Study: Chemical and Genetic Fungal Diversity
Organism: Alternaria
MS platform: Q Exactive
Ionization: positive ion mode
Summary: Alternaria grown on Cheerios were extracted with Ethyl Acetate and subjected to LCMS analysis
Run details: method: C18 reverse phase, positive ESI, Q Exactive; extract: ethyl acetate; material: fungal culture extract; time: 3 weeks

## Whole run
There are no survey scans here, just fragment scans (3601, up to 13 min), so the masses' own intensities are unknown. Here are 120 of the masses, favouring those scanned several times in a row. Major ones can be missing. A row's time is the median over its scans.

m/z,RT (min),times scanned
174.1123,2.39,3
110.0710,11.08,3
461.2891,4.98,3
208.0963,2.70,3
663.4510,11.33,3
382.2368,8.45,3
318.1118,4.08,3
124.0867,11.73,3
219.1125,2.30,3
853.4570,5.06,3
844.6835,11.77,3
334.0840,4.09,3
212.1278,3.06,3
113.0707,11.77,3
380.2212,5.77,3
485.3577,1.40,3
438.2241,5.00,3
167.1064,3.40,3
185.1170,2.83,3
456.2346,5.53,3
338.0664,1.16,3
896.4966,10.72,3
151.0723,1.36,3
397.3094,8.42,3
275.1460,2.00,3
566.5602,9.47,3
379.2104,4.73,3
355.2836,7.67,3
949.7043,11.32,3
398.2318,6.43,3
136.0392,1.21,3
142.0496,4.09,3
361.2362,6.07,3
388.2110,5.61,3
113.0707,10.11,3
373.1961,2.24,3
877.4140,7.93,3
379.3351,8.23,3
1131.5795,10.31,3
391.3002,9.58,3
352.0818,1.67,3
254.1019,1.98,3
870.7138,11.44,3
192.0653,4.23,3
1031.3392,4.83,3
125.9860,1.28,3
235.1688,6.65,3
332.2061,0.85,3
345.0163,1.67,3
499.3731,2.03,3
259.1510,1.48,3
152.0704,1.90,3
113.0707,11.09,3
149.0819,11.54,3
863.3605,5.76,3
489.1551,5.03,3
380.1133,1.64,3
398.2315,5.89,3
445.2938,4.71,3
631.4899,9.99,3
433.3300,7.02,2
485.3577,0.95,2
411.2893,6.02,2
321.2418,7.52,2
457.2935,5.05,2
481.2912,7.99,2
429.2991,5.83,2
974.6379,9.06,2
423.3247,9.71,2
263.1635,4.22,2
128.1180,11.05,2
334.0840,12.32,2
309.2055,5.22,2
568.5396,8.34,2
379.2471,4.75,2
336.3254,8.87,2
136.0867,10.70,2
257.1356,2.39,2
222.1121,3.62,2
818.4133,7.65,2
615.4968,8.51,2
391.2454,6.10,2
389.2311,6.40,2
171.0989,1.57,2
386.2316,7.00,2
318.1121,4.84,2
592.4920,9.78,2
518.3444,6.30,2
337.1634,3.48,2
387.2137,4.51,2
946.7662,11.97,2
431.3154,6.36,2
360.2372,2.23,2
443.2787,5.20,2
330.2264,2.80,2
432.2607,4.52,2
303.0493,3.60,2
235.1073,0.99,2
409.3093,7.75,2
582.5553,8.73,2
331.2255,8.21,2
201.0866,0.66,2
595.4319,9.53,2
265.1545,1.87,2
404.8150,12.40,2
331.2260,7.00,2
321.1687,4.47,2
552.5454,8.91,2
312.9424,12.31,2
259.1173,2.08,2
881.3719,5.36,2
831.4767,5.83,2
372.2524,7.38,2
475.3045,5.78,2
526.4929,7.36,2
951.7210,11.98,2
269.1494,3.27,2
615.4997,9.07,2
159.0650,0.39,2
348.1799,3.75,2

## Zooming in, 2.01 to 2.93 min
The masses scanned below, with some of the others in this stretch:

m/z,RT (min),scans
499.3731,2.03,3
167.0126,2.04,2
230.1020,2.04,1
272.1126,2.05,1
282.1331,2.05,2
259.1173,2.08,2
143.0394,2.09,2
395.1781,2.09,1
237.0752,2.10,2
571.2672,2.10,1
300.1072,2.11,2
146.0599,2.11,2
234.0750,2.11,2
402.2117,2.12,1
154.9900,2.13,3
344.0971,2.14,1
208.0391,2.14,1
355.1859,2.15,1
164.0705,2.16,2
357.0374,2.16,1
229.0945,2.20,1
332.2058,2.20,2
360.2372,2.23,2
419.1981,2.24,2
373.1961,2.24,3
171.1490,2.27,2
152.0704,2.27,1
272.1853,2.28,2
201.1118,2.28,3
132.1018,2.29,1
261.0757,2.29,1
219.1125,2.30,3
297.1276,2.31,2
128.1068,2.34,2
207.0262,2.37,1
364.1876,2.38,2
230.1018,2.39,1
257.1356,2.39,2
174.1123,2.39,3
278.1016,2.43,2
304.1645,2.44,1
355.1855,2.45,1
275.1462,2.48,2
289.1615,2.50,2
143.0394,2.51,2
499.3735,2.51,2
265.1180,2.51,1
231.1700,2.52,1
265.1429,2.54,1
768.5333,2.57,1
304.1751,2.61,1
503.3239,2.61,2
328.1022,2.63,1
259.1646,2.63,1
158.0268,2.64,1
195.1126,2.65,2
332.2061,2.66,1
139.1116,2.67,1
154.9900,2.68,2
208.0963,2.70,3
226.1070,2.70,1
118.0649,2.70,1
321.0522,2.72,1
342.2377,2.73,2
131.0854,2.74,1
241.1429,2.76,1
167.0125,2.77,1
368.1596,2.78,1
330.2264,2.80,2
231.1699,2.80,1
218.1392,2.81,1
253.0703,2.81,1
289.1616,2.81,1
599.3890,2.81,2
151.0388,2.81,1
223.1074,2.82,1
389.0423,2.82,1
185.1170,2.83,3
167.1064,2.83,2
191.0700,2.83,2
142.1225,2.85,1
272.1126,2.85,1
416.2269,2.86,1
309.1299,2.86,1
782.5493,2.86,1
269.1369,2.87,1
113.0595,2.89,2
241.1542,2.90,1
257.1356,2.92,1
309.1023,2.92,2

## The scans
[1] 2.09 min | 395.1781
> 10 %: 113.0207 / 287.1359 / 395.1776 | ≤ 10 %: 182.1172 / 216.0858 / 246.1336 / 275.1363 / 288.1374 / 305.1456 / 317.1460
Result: Ion formula probably C17H28N2NaO7+.

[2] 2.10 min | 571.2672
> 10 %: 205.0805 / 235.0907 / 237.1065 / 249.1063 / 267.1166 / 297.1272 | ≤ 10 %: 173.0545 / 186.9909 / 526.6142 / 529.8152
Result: The ion is C18H36N12NaO8+.

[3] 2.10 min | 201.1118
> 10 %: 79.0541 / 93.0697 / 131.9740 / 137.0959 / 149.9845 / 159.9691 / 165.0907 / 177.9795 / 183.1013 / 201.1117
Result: Likely formula C10H16O4 ([M+H]+, ion C10H17O4+).

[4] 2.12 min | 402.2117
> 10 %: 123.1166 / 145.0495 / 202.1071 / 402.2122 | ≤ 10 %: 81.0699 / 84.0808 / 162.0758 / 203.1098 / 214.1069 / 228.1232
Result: The ion is C19H32NO8+.

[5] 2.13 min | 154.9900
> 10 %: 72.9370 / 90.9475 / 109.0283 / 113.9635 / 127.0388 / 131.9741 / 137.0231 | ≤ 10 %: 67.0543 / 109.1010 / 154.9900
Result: Likely iron adduct ion: FeC4H7N2O+.

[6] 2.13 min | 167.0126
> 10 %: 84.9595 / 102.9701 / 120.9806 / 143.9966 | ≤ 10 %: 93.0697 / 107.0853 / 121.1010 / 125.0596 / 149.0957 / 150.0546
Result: Likely inorganic or metal-containing ion.

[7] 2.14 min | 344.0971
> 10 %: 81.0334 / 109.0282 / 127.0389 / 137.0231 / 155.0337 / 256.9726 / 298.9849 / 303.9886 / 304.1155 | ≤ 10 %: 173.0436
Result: Likely formula C14H14O9 ([M+NH4]+, ion C14H18NO9+).

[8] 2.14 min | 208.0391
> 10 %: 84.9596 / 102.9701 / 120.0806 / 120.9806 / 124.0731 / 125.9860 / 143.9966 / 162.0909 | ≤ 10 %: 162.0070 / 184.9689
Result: Likely inorganic or metal-containing ion. A better scan would help confirm this.

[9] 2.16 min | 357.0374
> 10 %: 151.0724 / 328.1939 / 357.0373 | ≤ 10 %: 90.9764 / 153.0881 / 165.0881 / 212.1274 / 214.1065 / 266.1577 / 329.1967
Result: Ion formula probably C13H16Cl2N2NaO4+. This ion alone may not settle the call.

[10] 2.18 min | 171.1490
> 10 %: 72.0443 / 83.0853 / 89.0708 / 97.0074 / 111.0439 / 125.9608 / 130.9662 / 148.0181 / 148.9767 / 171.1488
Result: Ion formula probably C9H19N2O+.

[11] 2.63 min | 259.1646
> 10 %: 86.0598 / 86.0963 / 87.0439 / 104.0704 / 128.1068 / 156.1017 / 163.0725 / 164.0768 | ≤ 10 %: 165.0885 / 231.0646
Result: Likely formula C12H22N2O4 ([M+H]+, ion C12H23N2O4+). Likely class: Carboxylic acids and derivatives.

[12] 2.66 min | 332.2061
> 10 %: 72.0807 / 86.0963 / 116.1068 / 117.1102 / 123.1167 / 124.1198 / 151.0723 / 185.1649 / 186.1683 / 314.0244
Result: Ion formula probably C16H30NO6+.

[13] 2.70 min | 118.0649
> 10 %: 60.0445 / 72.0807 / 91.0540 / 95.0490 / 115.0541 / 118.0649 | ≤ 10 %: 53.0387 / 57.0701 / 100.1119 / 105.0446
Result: Ion formula probably C8H8N+. A better scan would help confirm this.

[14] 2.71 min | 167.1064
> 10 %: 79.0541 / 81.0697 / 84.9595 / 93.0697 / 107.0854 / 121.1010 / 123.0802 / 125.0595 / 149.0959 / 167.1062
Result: Likely formula C10H14O2 ([M+H]+, ion C10H15O2+).
Structure candidates for C10H14O2 [M+H]+, most likely first:
- Perillic acid, C=C(C)C1CC=C(C(=O)O)CC1: 0.10
- myrtenic acid, CC1(C)C2CC=C(C(=O)O)C1C2: 0.06
- other: 0.84

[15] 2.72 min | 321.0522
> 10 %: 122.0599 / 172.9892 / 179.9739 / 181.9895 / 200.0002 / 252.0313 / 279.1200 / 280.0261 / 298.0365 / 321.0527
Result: Likely iron adduct ion: FeC13H17N2O4+.

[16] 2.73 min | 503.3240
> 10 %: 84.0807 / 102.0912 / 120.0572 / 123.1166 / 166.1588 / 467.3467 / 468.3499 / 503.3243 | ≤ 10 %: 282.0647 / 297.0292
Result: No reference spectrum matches. Formula: undetermined. Losses from the precursor: HCl to 467.3467. Small ions: 166.1588 C11H20N+, 123.1166 C9H15+, 102.0912 C5H12NO+, 84.0807 C5H10N+.

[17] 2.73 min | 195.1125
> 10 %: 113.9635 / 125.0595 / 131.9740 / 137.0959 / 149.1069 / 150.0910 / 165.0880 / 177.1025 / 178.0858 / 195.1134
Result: Likely formula C10H14N2O2 ([M+H]+, ion C10H15N2O2+).
Structure candidates for C10H14N2O2 [M+H]+, most likely first:
- 3-ethyl-4-(1H-imidazol-5-ylmethyl)oxolan-2-one, CCC1C(=O)OCC1Cc1cnc[nH]1: 0.06
- Laccarin, CC(O)=C1C(O)=NC2C1=NCCC2C: 0.04
- CCc1c(C(=O)O)nc2n1CCCC2 (in silico): 0.04
- other: 0.86

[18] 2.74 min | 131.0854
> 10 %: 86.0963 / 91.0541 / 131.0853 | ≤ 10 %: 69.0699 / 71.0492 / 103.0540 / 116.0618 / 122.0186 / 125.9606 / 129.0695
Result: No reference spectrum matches. Formula: undetermined. Losses from the precursor: C2H4 to 103.0540. Small ions: 129.0695 C10H9+, 103.0540 C8H7+, 91.0541 C7H7+.

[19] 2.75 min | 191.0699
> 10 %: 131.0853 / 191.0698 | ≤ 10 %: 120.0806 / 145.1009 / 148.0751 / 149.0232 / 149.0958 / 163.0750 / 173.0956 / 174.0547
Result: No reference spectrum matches. Formula: undetermined. Losses from the precursor: CO to 163.0750, C3H6 to 149.0232. Small ions: 131.0853 C10H11+.

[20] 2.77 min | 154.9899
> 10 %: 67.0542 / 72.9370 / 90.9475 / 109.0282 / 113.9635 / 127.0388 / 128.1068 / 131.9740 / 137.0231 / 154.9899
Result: Likely iron adduct ion: FeC4H7N2O+.

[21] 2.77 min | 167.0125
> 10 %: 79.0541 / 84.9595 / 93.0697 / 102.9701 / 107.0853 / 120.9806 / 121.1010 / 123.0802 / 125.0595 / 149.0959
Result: Likely calcium adduct ion: CaC5H7N2O2+. A better scan would help confirm this.

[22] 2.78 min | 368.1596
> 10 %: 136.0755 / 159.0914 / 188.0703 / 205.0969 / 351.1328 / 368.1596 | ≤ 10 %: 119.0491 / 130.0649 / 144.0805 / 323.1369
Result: [M+H]+ of C20H21N3O4; probably YW dipeptide, NC(Cc1ccc(O)cc1)C(=O)NC(Cc1c[nH]c2ccccc12)C(=O)O or a near isomer. Likely class: Carboxylic acids and derivatives.

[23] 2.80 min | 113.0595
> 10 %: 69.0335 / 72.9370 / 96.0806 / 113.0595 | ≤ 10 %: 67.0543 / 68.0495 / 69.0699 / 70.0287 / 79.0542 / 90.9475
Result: [M+H-H2O]+ of C6H10O3; best candidate, uncertain: (Hydroxyethyl)methacrylate, C=C(C)C(=O)OCCO.
Structure candidates for C6H10O3 [M+H-H2O]+, most likely first:
- (Hydroxyethyl)methacrylate, C=C(C)C(=O)OCCO: 0.65
- other: 0.35

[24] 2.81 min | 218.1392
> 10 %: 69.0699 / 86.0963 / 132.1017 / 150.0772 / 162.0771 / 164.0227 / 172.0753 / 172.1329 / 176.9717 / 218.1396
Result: The ion is C10H20NO4+.

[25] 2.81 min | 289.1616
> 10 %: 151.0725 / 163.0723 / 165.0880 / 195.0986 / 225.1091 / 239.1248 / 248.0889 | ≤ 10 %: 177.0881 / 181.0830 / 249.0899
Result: Ion formula probably C10H21N6O4+.

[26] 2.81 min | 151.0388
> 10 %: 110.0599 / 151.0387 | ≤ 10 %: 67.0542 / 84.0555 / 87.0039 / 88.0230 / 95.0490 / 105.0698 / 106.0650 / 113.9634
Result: The ion is C8H7O3+. This ion alone may not settle the call.

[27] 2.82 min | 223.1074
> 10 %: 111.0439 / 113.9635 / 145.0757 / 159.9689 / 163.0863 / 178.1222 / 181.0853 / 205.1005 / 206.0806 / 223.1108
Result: Likely formula C11H14N2O3 ([M+H]+, ion C11H15N2O3+).

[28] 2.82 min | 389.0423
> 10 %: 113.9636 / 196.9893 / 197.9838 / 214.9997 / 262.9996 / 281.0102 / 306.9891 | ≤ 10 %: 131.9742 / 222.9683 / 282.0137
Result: Likely iron adduct ion: FeC16H17N2O6+.

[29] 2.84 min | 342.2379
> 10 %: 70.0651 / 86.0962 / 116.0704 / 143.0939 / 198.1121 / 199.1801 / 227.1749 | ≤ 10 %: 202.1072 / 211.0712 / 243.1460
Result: [M+H]+ of C17H31N3O4; a weak lead is Ile-Ile-Pro, CCC(C)C(N)C(=O)NC(C(=O)N1CCCC1C(=O)O)C(C)CC or something close to it.
Structure candidates for C17H31N3O4 [M+H]+, most likely first:
- Ile-Ile-Pro, CCC(C)C(N)C(=O)NC(C(=O)N1CCCC1C(=O)O)C(C)CC: 0.25
- Ile-Leu-Pro, CCC(C)C(N)C(=O)NC(CC(C)C)C(=O)N1CCCC1C(=O)O: 0.08
- Leu-Ile-Pro, CCC(C)C(NC(=O)C(N)CC(C)C)C(=O)N1CCCC1C(=O)O: 0.05
- Leu-Leu-Pro, CC(C)CC(N)C(=O)NC(CC(C)C)C(=O)N1CCCC1C(=O)O: 0.05
- other: 0.57

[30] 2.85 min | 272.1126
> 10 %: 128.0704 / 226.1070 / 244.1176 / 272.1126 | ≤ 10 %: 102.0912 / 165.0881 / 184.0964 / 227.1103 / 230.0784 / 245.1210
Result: Likely formula C12H17NO6 ([M+H]+, ion C12H18NO6+). A better scan would help confirm this.

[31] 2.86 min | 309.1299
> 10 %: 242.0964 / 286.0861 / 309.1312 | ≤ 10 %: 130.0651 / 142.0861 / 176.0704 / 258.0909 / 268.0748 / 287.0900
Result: Ion formula probably C14H22NaO6+. This ion alone may not settle the call. Some main peaks are unassigned, so the spectrum may be mixed.

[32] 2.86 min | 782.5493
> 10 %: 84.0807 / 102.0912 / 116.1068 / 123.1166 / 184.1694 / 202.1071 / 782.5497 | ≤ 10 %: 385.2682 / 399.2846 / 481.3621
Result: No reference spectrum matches. Formula: undetermined. Small ions: 123.1166 C9H15+, 116.1068 C6H14NO+, 102.0912 C5H12NO+, 84.0807 C5H10N+.

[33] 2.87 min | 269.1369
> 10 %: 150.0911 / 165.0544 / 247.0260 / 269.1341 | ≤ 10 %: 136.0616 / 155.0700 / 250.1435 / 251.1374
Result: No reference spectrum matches. Tentative formulas, best first: C14H21O5+ 0.09. Small ions: 155.0700 C8H11O3+, 150.0911 C9H12NO+.

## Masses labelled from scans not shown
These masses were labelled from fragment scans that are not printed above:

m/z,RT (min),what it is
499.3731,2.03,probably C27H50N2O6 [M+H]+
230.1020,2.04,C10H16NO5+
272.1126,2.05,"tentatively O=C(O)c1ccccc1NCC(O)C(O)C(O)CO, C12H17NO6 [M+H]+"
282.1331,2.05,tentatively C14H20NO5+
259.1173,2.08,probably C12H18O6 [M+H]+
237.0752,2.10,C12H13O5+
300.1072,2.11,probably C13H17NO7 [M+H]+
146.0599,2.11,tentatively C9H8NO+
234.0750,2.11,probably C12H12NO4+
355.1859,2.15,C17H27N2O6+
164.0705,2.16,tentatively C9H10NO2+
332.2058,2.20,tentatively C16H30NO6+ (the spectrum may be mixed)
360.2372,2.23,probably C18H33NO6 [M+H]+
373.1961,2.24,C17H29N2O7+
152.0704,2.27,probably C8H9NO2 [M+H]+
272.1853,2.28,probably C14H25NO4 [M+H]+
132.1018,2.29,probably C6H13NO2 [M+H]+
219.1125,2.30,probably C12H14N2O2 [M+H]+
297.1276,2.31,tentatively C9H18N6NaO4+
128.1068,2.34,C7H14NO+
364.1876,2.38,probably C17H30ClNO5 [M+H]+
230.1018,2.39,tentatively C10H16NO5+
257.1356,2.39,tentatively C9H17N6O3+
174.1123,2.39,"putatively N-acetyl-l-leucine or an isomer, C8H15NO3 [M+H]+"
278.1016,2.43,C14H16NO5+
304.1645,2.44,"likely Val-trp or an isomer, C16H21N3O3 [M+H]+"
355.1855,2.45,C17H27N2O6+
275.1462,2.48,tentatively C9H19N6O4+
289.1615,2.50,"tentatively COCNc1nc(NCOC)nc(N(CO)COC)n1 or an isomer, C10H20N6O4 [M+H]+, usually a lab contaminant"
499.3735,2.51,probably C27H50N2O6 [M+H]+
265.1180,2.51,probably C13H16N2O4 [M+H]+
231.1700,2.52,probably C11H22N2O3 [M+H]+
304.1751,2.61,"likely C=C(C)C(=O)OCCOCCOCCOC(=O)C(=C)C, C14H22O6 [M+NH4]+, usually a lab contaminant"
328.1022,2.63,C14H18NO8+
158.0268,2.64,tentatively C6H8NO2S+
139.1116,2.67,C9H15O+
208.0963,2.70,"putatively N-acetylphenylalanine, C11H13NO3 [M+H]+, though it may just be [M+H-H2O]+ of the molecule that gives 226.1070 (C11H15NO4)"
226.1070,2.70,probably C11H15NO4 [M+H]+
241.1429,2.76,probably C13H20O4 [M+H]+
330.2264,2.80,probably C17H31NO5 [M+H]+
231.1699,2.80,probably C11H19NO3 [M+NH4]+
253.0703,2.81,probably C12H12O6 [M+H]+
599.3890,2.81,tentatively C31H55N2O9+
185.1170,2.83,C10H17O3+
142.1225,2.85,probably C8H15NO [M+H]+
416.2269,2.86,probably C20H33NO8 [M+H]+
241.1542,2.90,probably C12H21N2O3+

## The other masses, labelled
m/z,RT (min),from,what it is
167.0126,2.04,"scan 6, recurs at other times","probably an inorganic or metal-containing ion (perhaps background, or a peak's tail)"
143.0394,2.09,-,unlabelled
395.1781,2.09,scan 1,tentatively C17H28N2NaO7+
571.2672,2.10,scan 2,C18H36N12NaO8+
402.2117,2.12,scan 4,C19H32NO8+
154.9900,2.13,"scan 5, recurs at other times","probably an iron adduct ion (perhaps background, or a peak's tail)"
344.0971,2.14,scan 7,probably C14H14O9 [M+NH4]+
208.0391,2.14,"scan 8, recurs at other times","probably an inorganic or metal-containing ion (perhaps background, or a peak's tail)"
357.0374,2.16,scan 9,tentatively C13H16Cl2N2NaO4+
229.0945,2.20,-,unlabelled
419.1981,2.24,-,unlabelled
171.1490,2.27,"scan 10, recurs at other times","tentatively C9H19N2O+ (perhaps background, or a peak's tail)"
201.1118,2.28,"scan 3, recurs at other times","probably C10H16O4 [M+H]+ (perhaps background, or a peak's tail)"
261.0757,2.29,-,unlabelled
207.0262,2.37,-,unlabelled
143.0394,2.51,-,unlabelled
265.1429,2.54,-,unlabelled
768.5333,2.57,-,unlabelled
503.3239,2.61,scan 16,unlabelled
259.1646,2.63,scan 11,probably C12H22N2O4 [M+H]+
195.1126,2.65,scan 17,probably C10H14N2O2 [M+H]+
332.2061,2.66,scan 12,tentatively C16H30NO6+
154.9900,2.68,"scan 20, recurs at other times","probably an iron adduct ion (perhaps background, or a peak's tail)"
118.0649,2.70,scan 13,tentatively C8H8N+
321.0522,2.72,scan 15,probably an iron adduct ion
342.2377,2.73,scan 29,"tentatively Ile-Ile-Pro or an isomer, C17H31N3O4 [M+H]+"
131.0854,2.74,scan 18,unlabelled
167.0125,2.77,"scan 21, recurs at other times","probably a calcium adduct ion (perhaps background, or a peak's tail)"
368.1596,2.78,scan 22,"likely YW dipeptide or an isomer, C20H21N3O4 [M+H]+"
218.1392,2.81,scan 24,probably C10H20NO4+
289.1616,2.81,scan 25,tentatively C10H21N6O4+
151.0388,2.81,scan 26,probably C8H7O3+
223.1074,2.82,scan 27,probably C11H14N2O3 [M+H]+
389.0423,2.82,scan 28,probably an iron adduct ion
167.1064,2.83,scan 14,probably C10H14O2 [M+H]+
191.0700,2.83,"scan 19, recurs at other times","unlabelled (perhaps background, or a peak's tail)"
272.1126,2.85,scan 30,probably C12H17NO6 [M+H]+
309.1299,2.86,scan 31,tentatively C14H22NaO6+ (the spectrum may be mixed)
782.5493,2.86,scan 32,unlabelled
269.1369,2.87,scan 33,unlabelled
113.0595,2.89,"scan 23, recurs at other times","tentatively (Hydroxyethyl)methacrylate, C6H10O3 [M+H-H2O]+, usually a lab contaminant (perhaps background, or a peak's tail)"
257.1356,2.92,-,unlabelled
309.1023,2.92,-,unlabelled